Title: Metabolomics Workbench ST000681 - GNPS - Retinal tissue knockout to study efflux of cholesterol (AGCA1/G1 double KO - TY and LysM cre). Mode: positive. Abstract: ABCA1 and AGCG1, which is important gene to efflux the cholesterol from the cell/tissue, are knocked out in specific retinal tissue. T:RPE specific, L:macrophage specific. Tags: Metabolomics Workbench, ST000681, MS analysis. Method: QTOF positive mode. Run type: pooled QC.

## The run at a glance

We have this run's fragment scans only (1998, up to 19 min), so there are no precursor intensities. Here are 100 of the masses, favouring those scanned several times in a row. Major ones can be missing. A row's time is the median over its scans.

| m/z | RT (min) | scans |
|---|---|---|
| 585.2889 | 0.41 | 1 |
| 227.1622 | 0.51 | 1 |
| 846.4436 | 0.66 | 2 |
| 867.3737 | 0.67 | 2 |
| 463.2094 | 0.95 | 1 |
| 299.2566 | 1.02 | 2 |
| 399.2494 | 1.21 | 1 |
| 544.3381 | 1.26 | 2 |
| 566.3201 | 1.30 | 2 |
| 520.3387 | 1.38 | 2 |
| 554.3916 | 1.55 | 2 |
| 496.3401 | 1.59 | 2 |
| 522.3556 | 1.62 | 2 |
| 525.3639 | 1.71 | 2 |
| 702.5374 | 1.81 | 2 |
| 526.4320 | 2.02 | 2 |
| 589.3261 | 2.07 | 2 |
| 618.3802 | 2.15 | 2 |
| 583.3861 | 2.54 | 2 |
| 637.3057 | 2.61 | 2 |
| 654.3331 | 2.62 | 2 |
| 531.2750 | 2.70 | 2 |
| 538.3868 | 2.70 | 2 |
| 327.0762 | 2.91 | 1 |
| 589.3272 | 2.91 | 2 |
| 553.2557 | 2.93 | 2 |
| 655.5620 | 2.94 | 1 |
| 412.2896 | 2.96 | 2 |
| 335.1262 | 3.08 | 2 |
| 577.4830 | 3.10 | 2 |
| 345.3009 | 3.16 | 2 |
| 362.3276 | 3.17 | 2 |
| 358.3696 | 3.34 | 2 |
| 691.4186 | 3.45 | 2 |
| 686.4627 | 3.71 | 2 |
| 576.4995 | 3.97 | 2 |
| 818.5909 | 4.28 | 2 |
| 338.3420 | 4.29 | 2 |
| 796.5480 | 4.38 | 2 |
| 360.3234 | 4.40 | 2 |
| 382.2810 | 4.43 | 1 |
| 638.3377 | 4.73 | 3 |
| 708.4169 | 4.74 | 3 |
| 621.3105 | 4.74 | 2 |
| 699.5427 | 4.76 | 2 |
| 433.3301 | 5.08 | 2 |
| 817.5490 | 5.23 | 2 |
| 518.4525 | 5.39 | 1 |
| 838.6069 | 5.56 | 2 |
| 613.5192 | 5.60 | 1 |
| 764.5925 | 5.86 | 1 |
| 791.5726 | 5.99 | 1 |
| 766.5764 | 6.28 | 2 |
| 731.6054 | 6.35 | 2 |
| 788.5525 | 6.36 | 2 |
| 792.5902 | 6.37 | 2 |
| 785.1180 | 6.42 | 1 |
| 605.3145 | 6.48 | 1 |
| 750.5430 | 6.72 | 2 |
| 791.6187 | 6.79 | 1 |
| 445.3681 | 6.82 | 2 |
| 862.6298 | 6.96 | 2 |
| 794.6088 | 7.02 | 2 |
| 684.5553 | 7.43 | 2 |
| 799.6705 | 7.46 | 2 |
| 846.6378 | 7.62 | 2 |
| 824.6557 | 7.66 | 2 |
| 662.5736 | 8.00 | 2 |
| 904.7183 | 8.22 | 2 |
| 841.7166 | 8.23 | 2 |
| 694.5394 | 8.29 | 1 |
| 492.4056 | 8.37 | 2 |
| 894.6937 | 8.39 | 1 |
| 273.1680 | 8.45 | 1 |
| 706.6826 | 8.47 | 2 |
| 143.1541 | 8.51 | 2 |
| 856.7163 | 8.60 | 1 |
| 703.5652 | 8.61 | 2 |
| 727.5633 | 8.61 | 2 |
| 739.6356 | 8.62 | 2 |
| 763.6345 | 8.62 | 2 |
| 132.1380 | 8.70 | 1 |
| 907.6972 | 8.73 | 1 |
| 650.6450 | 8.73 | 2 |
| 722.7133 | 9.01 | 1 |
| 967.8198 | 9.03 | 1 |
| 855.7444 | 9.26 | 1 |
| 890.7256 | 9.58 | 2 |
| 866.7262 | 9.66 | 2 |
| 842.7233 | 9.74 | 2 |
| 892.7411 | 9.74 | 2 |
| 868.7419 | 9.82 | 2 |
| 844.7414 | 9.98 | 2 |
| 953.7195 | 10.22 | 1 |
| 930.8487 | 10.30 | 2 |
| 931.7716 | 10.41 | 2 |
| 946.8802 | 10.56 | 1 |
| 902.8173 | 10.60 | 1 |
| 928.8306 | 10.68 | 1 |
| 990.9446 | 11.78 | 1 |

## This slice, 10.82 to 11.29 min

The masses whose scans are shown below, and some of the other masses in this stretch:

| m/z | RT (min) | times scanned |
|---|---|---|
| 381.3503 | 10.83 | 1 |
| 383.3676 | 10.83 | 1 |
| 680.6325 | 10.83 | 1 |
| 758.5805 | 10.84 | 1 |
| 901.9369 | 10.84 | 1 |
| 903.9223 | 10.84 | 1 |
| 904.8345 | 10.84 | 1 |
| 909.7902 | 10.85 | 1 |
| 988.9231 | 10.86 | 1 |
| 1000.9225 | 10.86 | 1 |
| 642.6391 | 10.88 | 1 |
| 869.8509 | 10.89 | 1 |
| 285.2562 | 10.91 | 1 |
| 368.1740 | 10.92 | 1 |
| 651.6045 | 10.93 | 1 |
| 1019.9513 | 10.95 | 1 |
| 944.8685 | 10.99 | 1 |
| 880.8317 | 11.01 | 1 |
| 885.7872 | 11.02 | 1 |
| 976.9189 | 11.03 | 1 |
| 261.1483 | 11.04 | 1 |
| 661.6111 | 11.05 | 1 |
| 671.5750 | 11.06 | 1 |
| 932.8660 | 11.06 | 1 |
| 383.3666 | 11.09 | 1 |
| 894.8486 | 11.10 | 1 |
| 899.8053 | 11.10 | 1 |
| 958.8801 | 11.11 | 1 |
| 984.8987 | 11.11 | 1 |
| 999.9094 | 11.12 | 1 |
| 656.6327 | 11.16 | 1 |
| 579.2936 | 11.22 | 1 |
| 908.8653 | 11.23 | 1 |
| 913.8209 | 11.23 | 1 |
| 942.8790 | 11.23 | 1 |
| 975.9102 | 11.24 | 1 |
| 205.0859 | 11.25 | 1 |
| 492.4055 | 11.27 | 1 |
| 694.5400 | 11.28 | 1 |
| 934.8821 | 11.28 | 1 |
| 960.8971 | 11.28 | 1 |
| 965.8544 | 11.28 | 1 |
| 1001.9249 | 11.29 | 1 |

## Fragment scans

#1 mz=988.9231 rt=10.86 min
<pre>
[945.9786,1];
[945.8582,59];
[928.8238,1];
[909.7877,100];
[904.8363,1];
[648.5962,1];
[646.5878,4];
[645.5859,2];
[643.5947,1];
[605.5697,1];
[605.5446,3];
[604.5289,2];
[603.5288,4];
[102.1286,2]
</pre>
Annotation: Tentative composition C63H122NO6+. This scan alone may not settle the call. Some main peaks are unassigned, so the spectrum may be mixed.

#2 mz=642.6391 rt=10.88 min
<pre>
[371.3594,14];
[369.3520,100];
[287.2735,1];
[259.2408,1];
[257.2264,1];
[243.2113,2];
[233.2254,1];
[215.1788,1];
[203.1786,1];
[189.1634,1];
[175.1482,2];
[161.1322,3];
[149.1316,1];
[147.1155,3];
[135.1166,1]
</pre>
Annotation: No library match. Ranked ion formulas (unconfirmed): C40H84NO4+ 0.15.

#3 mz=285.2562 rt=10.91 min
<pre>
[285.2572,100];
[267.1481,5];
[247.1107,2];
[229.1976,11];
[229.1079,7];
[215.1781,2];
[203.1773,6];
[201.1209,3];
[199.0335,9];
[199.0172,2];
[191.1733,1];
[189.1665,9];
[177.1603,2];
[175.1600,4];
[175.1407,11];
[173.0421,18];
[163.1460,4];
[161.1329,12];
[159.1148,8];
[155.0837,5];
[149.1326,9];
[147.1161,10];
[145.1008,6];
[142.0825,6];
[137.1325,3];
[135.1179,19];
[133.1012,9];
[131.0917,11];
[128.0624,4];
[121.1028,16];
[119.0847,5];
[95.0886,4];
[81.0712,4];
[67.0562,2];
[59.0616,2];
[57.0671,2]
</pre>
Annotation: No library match. Formula: undetermined. Small ions: 161.1329 C12H17+, 149.1326 C11H17+, 147.1161 C11H15+, 145.1008 C11H13+, 137.1325 C10H17+, 133.1012 C10H13+.

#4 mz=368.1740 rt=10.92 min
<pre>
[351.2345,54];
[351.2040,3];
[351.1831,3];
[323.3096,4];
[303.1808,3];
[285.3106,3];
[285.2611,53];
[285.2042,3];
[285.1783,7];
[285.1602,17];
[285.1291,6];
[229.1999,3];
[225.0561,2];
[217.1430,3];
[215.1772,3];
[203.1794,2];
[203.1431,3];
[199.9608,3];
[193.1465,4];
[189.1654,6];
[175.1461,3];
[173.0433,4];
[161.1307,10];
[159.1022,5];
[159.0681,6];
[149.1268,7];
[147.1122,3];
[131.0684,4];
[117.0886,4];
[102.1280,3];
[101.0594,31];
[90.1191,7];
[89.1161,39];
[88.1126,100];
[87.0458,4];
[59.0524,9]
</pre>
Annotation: Tentative composition C18H27ClN3O3+.
Peak assignments: m/z 88.1126 C5H14N+; m/z 101.0594 C5H9O2+; m/z 159.0681 C7H12ClN2+; m/z 159.1022 C8H15O3+

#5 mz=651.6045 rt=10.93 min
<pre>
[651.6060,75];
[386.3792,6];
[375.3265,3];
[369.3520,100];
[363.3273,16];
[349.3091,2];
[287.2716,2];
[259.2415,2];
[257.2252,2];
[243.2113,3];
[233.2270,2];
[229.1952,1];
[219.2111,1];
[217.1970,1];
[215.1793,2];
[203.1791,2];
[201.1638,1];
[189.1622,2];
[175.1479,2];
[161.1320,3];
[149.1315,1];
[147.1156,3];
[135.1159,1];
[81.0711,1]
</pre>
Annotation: Tentatively the lipid CE 18:1 (C45H78O2, [M+H]+).
Peak assignments: m/z 363.3273 C24H43O2+; m/z 369.3520 C27H45+; m/z 651.6060 C45H79O2+ precursor

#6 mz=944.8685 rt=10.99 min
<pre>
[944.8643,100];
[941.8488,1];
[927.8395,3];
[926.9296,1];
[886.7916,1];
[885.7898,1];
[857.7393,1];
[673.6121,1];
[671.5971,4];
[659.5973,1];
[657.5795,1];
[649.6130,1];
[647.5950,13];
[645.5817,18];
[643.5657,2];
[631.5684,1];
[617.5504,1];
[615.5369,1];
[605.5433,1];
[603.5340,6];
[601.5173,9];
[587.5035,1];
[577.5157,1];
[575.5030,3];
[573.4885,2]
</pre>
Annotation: Level 3: TG 57:3 | C60H110O6 | [M+NH4]+. Sum composition; the individual chains are not resolved.
Peak assignments: m/z 573.4885 C37H65O4+; m/z 575.5030 C37H67O4+; m/z 587.5035 C38H67O4+; m/z 601.5173 C39H69O4+; m/z 603.5340 C39H71O4+; m/z 631.5684 C41H75O4+; m/z 643.5657 C42H75O4+; m/z 645.5817 C42H77O4+; m/z 647.5950 C42H79O4+; m/z 649.6130 C42H81O4+; m/z 659.5973 C43H79O4+; m/z 671.5971 C44H79O4+; m/z 673.6121 C44H81O4+; m/z 927.8395 C60H111O6+ (loss of NH3); m/z 944.8643 C60H114NO6+ precursor

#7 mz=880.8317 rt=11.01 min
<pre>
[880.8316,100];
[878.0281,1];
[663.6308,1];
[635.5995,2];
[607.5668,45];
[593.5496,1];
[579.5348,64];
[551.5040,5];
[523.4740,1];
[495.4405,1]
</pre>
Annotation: triacylglycerol; TG 52:0; C55H106O6; [M+NH4]+. Only the total of carbons and double bonds is known.
Peak assignments: m/z 551.5040 C35H67O4+; m/z 579.5348 C37H71O4+; m/z 607.5668 C39H75O4+; m/z 880.8316 C55H110NO6+ precursor

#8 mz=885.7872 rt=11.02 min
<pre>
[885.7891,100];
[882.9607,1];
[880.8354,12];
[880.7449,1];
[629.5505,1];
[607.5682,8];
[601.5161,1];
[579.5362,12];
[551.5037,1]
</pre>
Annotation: Elutes with scan 7, and the two masses fit one molecule, C55H106O6, as [M+NH4]+ there and [M+Na]+ here. So this ion is probably C55H106NaO6+.
Peak assignments: m/z 579.5362 C37H71O4+; m/z 601.5161 C37H70NaO4+; m/z 607.5682 C39H75O4+; m/z 629.5505 C39H74NaO4+; m/z 885.7891 C55H106NaO6+ precursor

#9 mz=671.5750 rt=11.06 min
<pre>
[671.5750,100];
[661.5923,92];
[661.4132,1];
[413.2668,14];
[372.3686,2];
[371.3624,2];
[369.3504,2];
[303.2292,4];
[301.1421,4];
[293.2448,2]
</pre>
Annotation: Composition C45H76NaO2+; not identified further. This ion alone may not settle the call. Some main peaks are unassigned, so the spectrum may be mixed.

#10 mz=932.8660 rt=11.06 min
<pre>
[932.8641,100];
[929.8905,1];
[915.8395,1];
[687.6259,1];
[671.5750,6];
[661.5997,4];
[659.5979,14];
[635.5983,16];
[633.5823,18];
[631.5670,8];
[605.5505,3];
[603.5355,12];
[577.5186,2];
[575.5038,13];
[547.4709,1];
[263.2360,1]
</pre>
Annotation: Composition C59H114NO6+; not identified further. Likely class: Glycerolipids.
Peak assignments: m/z 547.4709 C35H63O4+; m/z 575.5038 C37H67O4+; m/z 577.5186 C37H69O4+; m/z 603.5355 C39H71O4+; m/z 605.5505 C39H73O4+; m/z 631.5670 C41H75O4+; m/z 633.5823 C41H77O4+; m/z 635.5983 C41H79O4+; m/z 659.5979 C43H79O4+; m/z 687.6259 C45H83O4+; m/z 915.8395 C59H111O6+ (loss of NH3); m/z 932.8641 C59H114NO6+ precursor

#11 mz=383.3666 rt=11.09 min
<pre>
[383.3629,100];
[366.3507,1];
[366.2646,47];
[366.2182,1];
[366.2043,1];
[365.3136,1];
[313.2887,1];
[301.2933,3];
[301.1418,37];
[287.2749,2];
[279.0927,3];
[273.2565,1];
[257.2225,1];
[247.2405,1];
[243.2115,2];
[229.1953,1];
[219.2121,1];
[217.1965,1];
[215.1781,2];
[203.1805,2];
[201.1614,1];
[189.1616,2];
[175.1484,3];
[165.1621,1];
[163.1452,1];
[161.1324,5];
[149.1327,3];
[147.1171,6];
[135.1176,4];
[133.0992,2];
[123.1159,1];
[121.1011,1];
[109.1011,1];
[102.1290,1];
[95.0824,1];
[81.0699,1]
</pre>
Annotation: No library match. Formula: undetermined. Small ions: 161.1324 C12H17+, 149.1327 C11H17+, 147.1171 C11H15+, 135.1176 C10H15+.

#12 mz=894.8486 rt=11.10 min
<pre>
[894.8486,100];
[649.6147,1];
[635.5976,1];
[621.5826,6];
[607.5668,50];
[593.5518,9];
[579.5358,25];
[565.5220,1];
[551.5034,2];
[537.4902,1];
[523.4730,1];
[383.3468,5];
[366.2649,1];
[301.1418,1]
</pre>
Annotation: triacylglycerol; TG 53:0; C56H108O6; [M+NH4]+.
Peak assignments: m/z 579.5358 C37H71O4+; m/z 593.5518 C38H73O4+; m/z 607.5668 C39H75O4+; m/z 621.5826 C40H77O4+; m/z 894.8486 C56H112NO6+ precursor

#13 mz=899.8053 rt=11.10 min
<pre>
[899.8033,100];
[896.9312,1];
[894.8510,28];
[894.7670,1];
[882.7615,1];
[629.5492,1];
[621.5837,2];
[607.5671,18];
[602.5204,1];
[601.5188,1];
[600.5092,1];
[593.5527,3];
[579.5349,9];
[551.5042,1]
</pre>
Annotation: Comes out with scan 12, and together they fit one molecule, C56H108O6, as [M+NH4]+ there and [M+Na]+ here. The ion is then C56H108NaO6+.
Peak assignments: m/z 593.5527 C38H73O4+; m/z 621.5837 C40H77O4+; m/z 899.8033 C56H108NaO6+ precursor

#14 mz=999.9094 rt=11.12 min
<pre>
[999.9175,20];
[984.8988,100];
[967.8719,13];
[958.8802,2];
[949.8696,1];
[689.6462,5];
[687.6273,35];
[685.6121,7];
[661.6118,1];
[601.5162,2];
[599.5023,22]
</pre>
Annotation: Composition C63H119N2O6+; not identified further. This ion alone may not settle the call.

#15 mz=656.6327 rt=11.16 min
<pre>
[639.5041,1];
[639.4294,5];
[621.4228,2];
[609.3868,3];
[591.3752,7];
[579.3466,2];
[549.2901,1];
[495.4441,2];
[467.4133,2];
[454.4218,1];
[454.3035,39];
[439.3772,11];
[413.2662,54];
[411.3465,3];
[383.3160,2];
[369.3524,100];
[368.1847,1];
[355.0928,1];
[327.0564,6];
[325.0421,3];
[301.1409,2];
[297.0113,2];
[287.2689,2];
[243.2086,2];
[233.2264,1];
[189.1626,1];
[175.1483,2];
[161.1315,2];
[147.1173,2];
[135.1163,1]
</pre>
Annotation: [M+NH4]+ of CE 17:0, C44H78O2 (rule-based lipid annotation).
Peak assignments: m/z 369.3524 C27H45+

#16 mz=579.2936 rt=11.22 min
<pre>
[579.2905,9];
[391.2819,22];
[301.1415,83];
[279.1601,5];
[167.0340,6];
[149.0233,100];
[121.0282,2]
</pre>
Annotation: Composition C32H44NaO8+; not identified further. Likely class: Benzene and substituted derivatives.
Peak assignments: m/z 149.0233 C8H5O3+; m/z 167.0340 C8H7O4+; m/z 279.1601 C16H23O4+; m/z 579.2905 C32H44NaO8+ precursor

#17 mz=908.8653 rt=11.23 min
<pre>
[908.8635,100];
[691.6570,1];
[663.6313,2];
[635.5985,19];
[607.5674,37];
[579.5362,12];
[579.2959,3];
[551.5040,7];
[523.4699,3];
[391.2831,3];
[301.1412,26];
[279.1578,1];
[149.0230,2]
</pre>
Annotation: Lipid: TG 54:0 (C57H110O6, [M+NH4]+). Sum composition; the individual chains are not resolved.
Peak assignments: m/z 149.0230 C8H5O3+; m/z 391.2831 C24H39O4+; m/z 523.4699 C33H63O4+; m/z 551.5040 C35H67O4+; m/z 579.5362 C37H71O4+; m/z 607.5674 C39H75O4+; m/z 635.5985 C41H79O4+; m/z 663.6313 C43H83O4+; m/z 908.8635 C57H114NO6+ precursor

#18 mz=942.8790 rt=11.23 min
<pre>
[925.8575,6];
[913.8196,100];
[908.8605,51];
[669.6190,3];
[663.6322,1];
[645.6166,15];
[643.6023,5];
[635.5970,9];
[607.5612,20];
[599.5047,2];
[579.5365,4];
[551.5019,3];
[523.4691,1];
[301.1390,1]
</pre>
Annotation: Tentative composition C61H116NO5+. This scan alone may not settle the call.

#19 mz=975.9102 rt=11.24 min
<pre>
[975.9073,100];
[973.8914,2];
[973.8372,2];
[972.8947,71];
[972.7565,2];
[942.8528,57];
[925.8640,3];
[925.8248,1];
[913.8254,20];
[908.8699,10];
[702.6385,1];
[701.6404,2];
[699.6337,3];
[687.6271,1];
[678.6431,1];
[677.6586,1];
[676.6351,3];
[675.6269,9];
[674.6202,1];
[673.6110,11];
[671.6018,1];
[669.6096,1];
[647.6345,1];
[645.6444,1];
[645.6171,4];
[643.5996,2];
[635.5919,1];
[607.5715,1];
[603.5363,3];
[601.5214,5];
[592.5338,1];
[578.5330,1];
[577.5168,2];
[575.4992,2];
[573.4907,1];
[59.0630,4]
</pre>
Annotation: Composition C61H119N2O6+; not identified further. This ion alone may not settle the call.
Peak assignments: m/z 603.5363 C39H71O4+; m/z 913.8254 C58H109N2O5+; m/z 942.8528 C61H114O6+•; m/z 975.9073 C61H119N2O6+ precursor

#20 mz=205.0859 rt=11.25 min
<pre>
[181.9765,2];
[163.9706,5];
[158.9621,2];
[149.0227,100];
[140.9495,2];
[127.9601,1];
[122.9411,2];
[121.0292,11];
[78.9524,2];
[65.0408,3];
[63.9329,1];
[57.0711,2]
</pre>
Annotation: Composition C12H13O3+; not identified further. Likely class: Benzene and substituted derivatives. May be an in-source fragment.
Peak assignments: m/z 121.0292 C7H5O2+ (loss of C5H8O); m/z 149.0227 C8H5O3+ (loss of C4H8)

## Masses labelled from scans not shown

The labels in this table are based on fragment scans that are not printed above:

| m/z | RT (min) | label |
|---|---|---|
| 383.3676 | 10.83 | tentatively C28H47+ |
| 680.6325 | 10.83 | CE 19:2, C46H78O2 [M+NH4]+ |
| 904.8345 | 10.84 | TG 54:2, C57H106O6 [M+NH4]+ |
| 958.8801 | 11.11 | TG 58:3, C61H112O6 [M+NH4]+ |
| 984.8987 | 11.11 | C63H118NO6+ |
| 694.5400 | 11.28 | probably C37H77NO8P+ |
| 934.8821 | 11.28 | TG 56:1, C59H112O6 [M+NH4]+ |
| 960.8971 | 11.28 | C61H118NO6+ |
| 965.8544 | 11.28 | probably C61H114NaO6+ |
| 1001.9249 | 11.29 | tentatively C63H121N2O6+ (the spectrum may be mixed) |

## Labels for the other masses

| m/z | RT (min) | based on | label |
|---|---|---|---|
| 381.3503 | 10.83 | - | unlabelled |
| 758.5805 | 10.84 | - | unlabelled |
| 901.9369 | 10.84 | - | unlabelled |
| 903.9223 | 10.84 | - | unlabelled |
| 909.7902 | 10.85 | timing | probably [M+Na]+ of the molecule that gives 904.8345 (TG 54:2) |
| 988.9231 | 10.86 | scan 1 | tentatively C63H122NO6+ (the spectrum may be mixed) |
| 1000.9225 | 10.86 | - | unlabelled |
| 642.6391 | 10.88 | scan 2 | unlabelled |
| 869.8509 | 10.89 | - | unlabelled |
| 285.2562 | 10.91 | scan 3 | unlabelled |
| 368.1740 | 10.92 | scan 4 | tentatively C18H27ClN3O3+ |
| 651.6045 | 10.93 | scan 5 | tentatively CE 18:1, C45H78O2 [M+H]+ |
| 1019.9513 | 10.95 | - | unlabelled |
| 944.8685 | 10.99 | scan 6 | TG 57:3, C60H110O6 [M+NH4]+ |
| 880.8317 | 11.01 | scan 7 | TG 52:0, C55H106O6 [M+NH4]+ |
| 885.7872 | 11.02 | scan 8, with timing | probably [M+Na]+ of the molecule that gives 880.8317 (TG 52:0) |
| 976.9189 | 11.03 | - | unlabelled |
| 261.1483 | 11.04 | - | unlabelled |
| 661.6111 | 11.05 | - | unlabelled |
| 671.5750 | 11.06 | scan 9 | probably C45H76NaO2+ (the spectrum may be mixed) |
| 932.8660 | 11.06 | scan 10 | C59H114NO6+ |
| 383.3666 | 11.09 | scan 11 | unlabelled |
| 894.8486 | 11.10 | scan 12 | TG 53:0, C56H108O6 [M+NH4]+ |
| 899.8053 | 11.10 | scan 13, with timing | probably [M+Na]+ of the molecule that gives 894.8486 (TG 53:0) |
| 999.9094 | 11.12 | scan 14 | probably C63H119N2O6+ |
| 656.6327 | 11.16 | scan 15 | CE 17:0, C44H78O2 [M+NH4]+ |
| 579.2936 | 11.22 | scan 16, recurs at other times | C32H44NaO8+ (perhaps background, or a peak's tail) |
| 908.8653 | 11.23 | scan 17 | TG 54:0, C57H110O6 [M+NH4]+ |
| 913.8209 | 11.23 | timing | probably [M+Na]+ of the molecule that gives 908.8653 (TG 54:0) |
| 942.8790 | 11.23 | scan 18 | tentatively C61H116NO5+ |
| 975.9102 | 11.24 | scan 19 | probably C61H119N2O6+ |
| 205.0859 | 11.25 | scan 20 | C12H13O3+ |
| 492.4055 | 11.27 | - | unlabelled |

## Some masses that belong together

- At 10.84 min, 2 masses probably come from one molecule, TG 54:2 (C57H106O6): 904.8345 [M+NH4]+ and 909.7902 [M+Na]+.
- At 11.01 min, 2 masses probably come from one molecule, TG 52:0 (C55H106O6): 880.8317 [M+NH4]+ and 885.7872 [M+Na]+.
- At 11.10 min, 2 masses probably come from one molecule, TG 53:0 (C56H108O6): 894.8486 [M+NH4]+ and 899.8053 [M+Na]+.
- At 11.23 min, 2 masses probably come from one molecule, TG 54:0 (C57H110O6): 908.8653 [M+NH4]+ and 913.8209 [M+Na]+.